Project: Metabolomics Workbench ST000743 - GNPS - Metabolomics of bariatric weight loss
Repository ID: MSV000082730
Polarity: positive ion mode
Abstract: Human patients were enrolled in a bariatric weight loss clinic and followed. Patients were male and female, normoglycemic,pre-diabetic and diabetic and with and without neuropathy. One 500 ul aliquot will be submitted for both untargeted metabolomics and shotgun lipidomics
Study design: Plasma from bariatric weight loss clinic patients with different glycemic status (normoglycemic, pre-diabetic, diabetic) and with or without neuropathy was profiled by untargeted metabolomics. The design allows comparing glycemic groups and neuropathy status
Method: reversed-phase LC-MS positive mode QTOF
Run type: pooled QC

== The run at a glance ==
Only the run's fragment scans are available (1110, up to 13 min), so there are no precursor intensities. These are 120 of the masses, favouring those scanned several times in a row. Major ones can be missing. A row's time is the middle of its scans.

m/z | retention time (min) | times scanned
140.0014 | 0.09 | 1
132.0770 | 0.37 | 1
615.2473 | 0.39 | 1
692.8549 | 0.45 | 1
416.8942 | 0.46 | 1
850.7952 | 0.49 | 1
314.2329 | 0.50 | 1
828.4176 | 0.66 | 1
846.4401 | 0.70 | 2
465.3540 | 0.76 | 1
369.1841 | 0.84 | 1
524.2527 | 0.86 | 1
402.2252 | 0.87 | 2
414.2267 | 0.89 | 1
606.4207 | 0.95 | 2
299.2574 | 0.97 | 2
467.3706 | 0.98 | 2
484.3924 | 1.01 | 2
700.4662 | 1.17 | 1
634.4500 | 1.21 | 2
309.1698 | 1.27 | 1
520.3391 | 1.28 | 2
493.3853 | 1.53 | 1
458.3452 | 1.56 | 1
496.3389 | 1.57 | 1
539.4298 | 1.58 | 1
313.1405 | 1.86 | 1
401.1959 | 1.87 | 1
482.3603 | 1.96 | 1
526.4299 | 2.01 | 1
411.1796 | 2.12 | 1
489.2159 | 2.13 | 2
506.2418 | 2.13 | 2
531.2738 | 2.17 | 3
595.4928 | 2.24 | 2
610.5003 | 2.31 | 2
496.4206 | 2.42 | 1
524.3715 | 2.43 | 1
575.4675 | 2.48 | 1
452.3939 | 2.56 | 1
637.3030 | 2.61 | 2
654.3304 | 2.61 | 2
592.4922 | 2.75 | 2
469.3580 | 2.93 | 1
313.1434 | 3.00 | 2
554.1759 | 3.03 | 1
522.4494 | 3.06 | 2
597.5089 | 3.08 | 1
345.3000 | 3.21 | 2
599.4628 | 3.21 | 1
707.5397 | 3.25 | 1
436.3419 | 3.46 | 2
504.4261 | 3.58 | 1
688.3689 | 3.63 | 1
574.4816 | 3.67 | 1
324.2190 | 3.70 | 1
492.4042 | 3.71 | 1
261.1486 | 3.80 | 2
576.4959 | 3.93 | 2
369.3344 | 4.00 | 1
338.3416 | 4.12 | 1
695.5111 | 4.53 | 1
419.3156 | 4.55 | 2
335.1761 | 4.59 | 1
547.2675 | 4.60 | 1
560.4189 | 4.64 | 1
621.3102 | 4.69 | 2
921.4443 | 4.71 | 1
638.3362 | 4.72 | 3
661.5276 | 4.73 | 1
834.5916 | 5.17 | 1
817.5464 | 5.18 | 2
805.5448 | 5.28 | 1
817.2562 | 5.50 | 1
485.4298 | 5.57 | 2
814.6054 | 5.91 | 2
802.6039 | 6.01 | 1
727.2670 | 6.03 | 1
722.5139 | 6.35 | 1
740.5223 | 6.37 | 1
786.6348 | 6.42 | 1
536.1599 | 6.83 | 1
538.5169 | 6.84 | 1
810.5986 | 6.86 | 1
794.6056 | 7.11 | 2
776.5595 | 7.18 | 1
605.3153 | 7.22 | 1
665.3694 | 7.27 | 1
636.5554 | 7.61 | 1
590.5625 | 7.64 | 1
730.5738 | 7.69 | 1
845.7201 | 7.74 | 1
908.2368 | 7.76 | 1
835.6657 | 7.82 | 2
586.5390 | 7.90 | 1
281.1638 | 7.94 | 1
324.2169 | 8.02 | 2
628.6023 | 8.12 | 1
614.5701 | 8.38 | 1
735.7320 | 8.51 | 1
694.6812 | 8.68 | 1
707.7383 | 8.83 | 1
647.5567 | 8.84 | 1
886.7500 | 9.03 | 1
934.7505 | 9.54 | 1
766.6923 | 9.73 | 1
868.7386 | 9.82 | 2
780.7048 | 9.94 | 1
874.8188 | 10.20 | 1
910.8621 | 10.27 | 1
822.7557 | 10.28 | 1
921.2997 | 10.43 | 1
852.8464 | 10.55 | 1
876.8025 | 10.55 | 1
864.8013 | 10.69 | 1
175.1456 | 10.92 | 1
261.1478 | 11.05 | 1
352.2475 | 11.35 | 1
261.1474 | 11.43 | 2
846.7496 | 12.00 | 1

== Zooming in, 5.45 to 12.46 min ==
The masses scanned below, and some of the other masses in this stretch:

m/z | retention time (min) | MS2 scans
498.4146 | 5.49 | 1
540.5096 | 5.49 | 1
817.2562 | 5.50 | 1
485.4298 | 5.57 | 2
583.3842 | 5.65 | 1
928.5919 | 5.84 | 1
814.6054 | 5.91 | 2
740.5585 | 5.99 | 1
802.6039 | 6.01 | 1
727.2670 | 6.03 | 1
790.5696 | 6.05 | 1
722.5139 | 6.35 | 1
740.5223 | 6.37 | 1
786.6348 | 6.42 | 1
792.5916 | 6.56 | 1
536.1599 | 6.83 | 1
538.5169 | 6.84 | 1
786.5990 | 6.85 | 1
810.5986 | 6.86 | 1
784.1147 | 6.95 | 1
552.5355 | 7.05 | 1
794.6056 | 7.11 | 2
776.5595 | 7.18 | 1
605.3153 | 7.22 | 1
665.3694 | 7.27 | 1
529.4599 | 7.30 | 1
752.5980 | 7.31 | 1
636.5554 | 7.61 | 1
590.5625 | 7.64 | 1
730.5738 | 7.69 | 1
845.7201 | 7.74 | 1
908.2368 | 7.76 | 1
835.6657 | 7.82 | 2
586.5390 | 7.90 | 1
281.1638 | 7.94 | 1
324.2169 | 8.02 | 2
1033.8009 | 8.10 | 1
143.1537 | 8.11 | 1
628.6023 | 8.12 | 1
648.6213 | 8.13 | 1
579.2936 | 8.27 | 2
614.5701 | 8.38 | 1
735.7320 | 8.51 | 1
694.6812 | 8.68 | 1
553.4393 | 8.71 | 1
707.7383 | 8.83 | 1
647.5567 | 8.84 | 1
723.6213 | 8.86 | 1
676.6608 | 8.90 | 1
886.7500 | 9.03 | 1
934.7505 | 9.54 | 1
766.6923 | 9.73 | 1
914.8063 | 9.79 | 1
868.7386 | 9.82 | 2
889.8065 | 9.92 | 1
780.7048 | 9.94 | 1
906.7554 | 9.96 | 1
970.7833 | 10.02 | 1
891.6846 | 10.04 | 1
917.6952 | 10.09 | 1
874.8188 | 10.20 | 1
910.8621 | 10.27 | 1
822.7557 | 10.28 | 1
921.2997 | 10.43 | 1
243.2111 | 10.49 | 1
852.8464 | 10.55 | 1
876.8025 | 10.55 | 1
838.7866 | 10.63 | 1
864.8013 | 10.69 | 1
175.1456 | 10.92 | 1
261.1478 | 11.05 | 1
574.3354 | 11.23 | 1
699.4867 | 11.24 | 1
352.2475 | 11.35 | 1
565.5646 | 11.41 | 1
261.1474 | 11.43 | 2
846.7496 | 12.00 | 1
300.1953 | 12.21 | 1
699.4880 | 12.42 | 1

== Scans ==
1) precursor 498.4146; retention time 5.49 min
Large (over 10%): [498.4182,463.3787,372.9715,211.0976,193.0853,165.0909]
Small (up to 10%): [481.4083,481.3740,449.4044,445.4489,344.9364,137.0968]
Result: Likely formula C29H52O5 ([M+NH4]+, ion C29H56NO5+). (p = 0.97).
Annotated peaks: 137.0968: C9H13O+; 165.0909: C10H13O2+; 193.0853: C11H13O3+; 211.0976: C11H15O4+; 463.3787: C29H51O4+ loss of H2O + NH3; 498.4182: C29H56NO5+ (precursor)

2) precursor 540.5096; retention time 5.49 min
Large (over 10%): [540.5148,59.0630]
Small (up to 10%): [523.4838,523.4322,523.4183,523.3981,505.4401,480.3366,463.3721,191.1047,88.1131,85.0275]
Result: Losses from the precursor: NH3 to 523.4838. Small ions: 88.1131 C5H14N+. No formula scored well. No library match.

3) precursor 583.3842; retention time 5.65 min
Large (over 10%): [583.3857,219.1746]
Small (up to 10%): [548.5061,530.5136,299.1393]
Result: Tentative formulas, best first: C33H51N4O5+, score 0.12. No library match.

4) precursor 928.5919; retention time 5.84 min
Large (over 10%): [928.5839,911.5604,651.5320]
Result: Level 3: PI 40:6 | C49H83O13P | [M+NH4]+.
Annotated peaks: 911.5604: C49H84O13P+ loss of NH3; 928.5839: C49H87NO13P+ (precursor)

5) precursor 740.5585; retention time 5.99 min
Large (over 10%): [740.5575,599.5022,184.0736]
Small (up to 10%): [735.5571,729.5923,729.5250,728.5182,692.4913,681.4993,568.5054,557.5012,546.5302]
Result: Composition C42H79NO7P+; not identified further. (p = 0.91).
Annotated peaks: 184.0736: C5H15NO4P+; 599.5022: C39H67O4+; 740.5575: C42H79NO7P+ (precursor)

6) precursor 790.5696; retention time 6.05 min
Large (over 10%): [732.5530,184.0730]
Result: Tentative composition C46H81NO7P+. This scan alone may not settle the call. Some main peaks are unassigned, so the spectrum may be mixed.

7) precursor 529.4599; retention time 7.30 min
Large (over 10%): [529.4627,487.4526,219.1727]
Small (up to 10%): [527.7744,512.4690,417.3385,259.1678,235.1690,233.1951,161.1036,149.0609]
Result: Tentative composition C35H61O3+. (p = 0.66).
Ranked candidates for C35H60O3 [M+H]+: 0.12 CCCCCCCCCCCCCCCCCCOC(=O)C=Cc1cc(C(C)(C)C)c(O)c(C(C)(C)C)c1; 0.88 other
Annotated peaks: 219.1727: C15H23O+; 235.1690: C15H23O2+; 259.1678: C17H23O2+; 417.3385: C27H45O3+ loss of C8H16; 487.4526: C33H59O2+ loss of C2H2O; 529.4627: C35H61O3+ (precursor)

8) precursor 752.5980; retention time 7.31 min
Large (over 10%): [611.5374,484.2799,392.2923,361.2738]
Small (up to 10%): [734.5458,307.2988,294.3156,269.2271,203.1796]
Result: Tentative formulas, best first: C51H78NO3+, score 0.33; C44H83NO6P+, score 0.32. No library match.

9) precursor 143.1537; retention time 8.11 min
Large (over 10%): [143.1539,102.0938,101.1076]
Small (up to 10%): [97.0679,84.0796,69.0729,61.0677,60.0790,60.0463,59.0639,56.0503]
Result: Likely formula C8H18N2 ([M+H]+, ion C8H19N2+).

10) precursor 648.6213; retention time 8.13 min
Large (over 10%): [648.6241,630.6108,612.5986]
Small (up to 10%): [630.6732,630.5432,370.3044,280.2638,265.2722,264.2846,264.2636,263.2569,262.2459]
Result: Tentative composition C42H80NO3+. What was isolated is the M+2 isotope of that ion.

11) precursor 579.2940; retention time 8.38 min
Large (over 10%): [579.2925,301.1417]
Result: Tentative composition C32H44NaO8+. This scan alone may not settle the call. (p = 0.80)

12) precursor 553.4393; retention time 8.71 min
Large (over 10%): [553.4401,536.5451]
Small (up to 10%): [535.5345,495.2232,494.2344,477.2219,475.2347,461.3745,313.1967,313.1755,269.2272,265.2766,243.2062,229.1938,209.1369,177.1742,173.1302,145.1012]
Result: Small ions: 145.1012 C11H13+. No formula scored well. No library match.

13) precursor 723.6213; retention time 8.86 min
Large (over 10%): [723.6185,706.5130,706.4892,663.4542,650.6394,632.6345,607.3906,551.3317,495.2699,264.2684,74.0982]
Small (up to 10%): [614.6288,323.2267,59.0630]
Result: Tentative composition C43H83N2O6+. Another ion of the same compound would help confirm this.

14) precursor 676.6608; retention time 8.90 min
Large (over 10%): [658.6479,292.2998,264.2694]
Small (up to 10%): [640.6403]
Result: A weak lead: Cer 44:2;O2, C44H85NO3, [M+H]+. (p = 0.99).
Annotated peaks: 264.2694: C18H34N+; 292.2998: C20H38N+; 640.6403: C44H82NO+ loss of 2 H2O; 658.6479: C44H84NO2+ loss of H2O

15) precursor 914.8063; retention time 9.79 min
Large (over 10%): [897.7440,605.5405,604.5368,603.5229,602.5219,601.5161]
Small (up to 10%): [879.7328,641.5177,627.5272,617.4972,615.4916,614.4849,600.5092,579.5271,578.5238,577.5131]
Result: Tentative composition C58H106NO6+. What was isolated is the M+2 isotope of that ion. (p = 0.78)

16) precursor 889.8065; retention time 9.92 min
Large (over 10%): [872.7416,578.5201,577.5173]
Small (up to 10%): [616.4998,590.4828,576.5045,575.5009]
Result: Tentative composition C56H106NO6+. What was isolated is the M+1 isotope of that ion.

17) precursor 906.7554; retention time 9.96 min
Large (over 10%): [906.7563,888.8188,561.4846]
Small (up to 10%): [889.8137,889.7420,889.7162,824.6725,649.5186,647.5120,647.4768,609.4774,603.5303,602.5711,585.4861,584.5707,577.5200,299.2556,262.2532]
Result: Composition C58H100NO6+; not identified further. (p = 0.97). Likely class: Glycerolipids. This scan alone may not settle the call.
Annotated peaks: 262.2532: C18H32N+; 561.4846: C36H65O4+; 577.5200: C37H69O4+; 585.4861: C38H65O4+; 602.5711: C36H76NO5+; 603.5303: C39H71O4+; 609.4774: C39H63NO4+•; 647.5120: C39H69NO6+•; 649.5186: C43H69O4+; 824.6725: C52H90NO6+ loss of C6H10; 906.7563: C58H100NO6+ (precursor)

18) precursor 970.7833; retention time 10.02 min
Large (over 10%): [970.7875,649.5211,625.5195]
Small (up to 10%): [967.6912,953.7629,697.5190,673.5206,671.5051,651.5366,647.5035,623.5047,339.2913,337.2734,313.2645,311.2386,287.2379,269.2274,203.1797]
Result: [M+NH4]+ of TG 60:11, C63H100O6 (rule-based lipid annotation).
Annotated peaks: 203.1797: C15H23+; 269.2274: C20H29+; 311.2386: C22H31O+; 623.5047: C41H67O4+; 625.5195: C41H69O4+; 647.5035: C43H67O4+; 649.5211: C43H69O4+; 651.5366: C43H71O4+; 671.5051: C45H67O4+; 673.5206: C45H69O4+; 697.5190: C47H69O4+; 953.7629: C63H101O6+ loss of NH3; 970.7875: C63H104NO6+ (precursor)

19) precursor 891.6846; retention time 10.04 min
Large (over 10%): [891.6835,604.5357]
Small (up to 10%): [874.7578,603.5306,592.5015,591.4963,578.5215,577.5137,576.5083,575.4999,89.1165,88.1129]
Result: Tentative composition C55H96KO6+.
Annotated peaks: 575.4999: C37H67O4+; 576.5083: C37H68O4+•; 578.5215: C39H71K+•; 604.5357: C41H73K+•; 891.6835: C55H96KO6+ (precursor)

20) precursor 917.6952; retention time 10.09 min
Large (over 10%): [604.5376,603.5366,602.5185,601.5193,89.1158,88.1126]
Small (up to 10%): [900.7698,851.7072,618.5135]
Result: Tentative composition C57H98KO6+. Another ion of the same compound would help confirm this.

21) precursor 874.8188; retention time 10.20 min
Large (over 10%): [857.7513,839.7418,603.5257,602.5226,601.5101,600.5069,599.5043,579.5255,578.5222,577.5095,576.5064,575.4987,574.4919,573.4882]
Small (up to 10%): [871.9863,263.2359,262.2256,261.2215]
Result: Tentative composition C56H108NO5+.

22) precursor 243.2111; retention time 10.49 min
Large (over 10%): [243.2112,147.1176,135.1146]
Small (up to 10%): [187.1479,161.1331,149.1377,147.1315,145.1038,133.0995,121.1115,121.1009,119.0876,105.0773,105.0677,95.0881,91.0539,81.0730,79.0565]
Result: Tentative composition C18H27+.

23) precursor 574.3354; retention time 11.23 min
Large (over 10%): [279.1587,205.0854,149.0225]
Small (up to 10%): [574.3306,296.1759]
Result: Tentative formulas, best first: C32H48NO8+, score 0.28; C25H53NO11P+, score 0.12. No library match.

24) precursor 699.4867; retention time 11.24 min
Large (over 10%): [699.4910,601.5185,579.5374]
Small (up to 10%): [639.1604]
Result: Tentative formulas, best first: C39H73O6P2+, score 0.10. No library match.

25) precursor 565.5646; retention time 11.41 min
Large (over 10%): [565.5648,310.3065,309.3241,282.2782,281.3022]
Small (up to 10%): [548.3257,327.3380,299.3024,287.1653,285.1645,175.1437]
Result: Composition C36H73N2O2+; not identified further. (p = 1.00).
Annotated peaks: 175.1437: C8H19N2O2+; 282.2782: C18H36NO+; 309.3241: C20H41N2+; 327.3380: C20H43N2O+; 565.5648: C36H73N2O2+ (precursor)

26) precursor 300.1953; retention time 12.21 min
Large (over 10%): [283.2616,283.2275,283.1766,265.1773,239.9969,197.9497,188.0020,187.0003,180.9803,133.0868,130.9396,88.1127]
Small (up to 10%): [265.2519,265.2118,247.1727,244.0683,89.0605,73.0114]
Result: Small ions: 89.0605 C4H9O2+, 88.1127 C5H14N+. No formula scored well. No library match.

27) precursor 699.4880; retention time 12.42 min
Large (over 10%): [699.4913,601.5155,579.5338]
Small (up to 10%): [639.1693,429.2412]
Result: Likely formula C37H73O8P ([M+Na]+, ion C37H73NaO8P+). (p = 0.80). Likely class: Glycerophospholipids.
Annotated peaks: 579.5338: C35H72NaO4+ loss of C2HO4P; 601.5155: C37H70NaO4+ loss of H3PO4; 699.4913: C37H73NaO8P+ (precursor)

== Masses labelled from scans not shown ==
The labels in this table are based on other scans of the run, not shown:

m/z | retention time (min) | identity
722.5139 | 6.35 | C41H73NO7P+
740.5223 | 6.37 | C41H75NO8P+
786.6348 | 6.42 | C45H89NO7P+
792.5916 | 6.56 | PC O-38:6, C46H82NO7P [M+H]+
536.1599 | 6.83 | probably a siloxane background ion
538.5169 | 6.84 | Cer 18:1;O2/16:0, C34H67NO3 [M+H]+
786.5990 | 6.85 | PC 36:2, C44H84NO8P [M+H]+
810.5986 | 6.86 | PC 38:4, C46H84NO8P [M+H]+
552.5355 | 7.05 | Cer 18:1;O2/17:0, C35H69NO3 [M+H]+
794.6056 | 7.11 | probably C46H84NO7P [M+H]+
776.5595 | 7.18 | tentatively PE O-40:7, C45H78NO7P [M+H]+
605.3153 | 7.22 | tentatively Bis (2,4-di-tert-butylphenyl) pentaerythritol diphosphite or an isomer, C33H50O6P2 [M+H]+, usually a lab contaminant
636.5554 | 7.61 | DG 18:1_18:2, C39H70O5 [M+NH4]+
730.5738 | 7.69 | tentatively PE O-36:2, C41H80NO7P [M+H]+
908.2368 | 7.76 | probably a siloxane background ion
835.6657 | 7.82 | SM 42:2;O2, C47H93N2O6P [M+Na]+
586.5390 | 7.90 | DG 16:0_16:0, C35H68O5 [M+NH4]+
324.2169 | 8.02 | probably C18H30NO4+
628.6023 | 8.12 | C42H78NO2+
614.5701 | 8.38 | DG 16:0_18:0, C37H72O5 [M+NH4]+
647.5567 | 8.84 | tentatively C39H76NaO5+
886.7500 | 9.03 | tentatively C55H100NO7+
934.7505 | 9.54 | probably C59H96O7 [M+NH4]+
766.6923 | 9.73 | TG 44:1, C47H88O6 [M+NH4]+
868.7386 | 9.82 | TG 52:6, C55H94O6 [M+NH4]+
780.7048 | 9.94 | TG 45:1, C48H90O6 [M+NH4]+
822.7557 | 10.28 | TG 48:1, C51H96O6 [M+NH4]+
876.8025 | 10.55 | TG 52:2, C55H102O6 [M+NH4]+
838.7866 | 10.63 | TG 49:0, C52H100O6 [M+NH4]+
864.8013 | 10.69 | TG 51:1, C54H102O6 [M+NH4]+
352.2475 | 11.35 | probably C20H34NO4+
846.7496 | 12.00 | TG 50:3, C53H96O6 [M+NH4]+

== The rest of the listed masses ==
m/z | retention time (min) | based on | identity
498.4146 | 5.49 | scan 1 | probably C29H52O5 [M+NH4]+
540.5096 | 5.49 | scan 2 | unknown
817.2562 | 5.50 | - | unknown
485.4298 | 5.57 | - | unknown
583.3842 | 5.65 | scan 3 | unknown
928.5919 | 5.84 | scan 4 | PI 40:6, C49H83O13P [M+NH4]+
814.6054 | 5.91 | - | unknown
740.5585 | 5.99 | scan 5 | C42H79NO7P+
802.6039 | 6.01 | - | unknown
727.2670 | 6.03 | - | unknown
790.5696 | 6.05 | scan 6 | tentatively C46H81NO7P+ (the spectrum may be mixed)
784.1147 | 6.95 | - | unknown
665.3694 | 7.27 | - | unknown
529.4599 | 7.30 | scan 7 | tentatively C35H61O3+
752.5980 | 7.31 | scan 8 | unknown
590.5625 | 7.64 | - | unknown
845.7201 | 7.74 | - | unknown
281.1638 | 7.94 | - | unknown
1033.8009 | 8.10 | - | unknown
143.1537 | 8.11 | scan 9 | probably C8H18N2 [M+H]+
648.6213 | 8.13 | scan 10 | perhaps an isotope peak of C42H80NO3+
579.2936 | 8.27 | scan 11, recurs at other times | tentatively C32H44NaO8+ (perhaps background, or a peak's tail)
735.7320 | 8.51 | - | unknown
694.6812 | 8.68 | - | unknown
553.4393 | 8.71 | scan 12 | unknown
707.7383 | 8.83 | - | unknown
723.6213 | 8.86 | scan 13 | tentatively C43H83N2O6+
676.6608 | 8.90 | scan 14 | tentatively Cer 44:2;O2, C44H85NO3 [M+H]+
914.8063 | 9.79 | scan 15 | perhaps an isotope peak of C58H106NO6+
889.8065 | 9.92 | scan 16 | perhaps an isotope peak of C56H106NO6+
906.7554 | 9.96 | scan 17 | probably C58H100NO6+
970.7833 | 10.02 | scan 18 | TG 60:11, C63H100O6 [M+NH4]+
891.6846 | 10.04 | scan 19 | tentatively C55H96KO6+
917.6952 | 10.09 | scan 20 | tentatively C57H98KO6+
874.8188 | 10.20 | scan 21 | tentatively C56H108NO5+
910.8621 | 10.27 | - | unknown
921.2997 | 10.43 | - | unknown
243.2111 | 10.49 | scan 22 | tentatively C18H27+
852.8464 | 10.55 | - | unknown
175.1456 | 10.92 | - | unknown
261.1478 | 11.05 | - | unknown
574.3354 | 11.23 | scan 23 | unknown
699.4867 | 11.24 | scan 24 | unknown
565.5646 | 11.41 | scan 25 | C36H73N2O2+
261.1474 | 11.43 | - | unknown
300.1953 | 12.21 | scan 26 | unknown
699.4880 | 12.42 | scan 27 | probably C37H73O8P [M+Na]+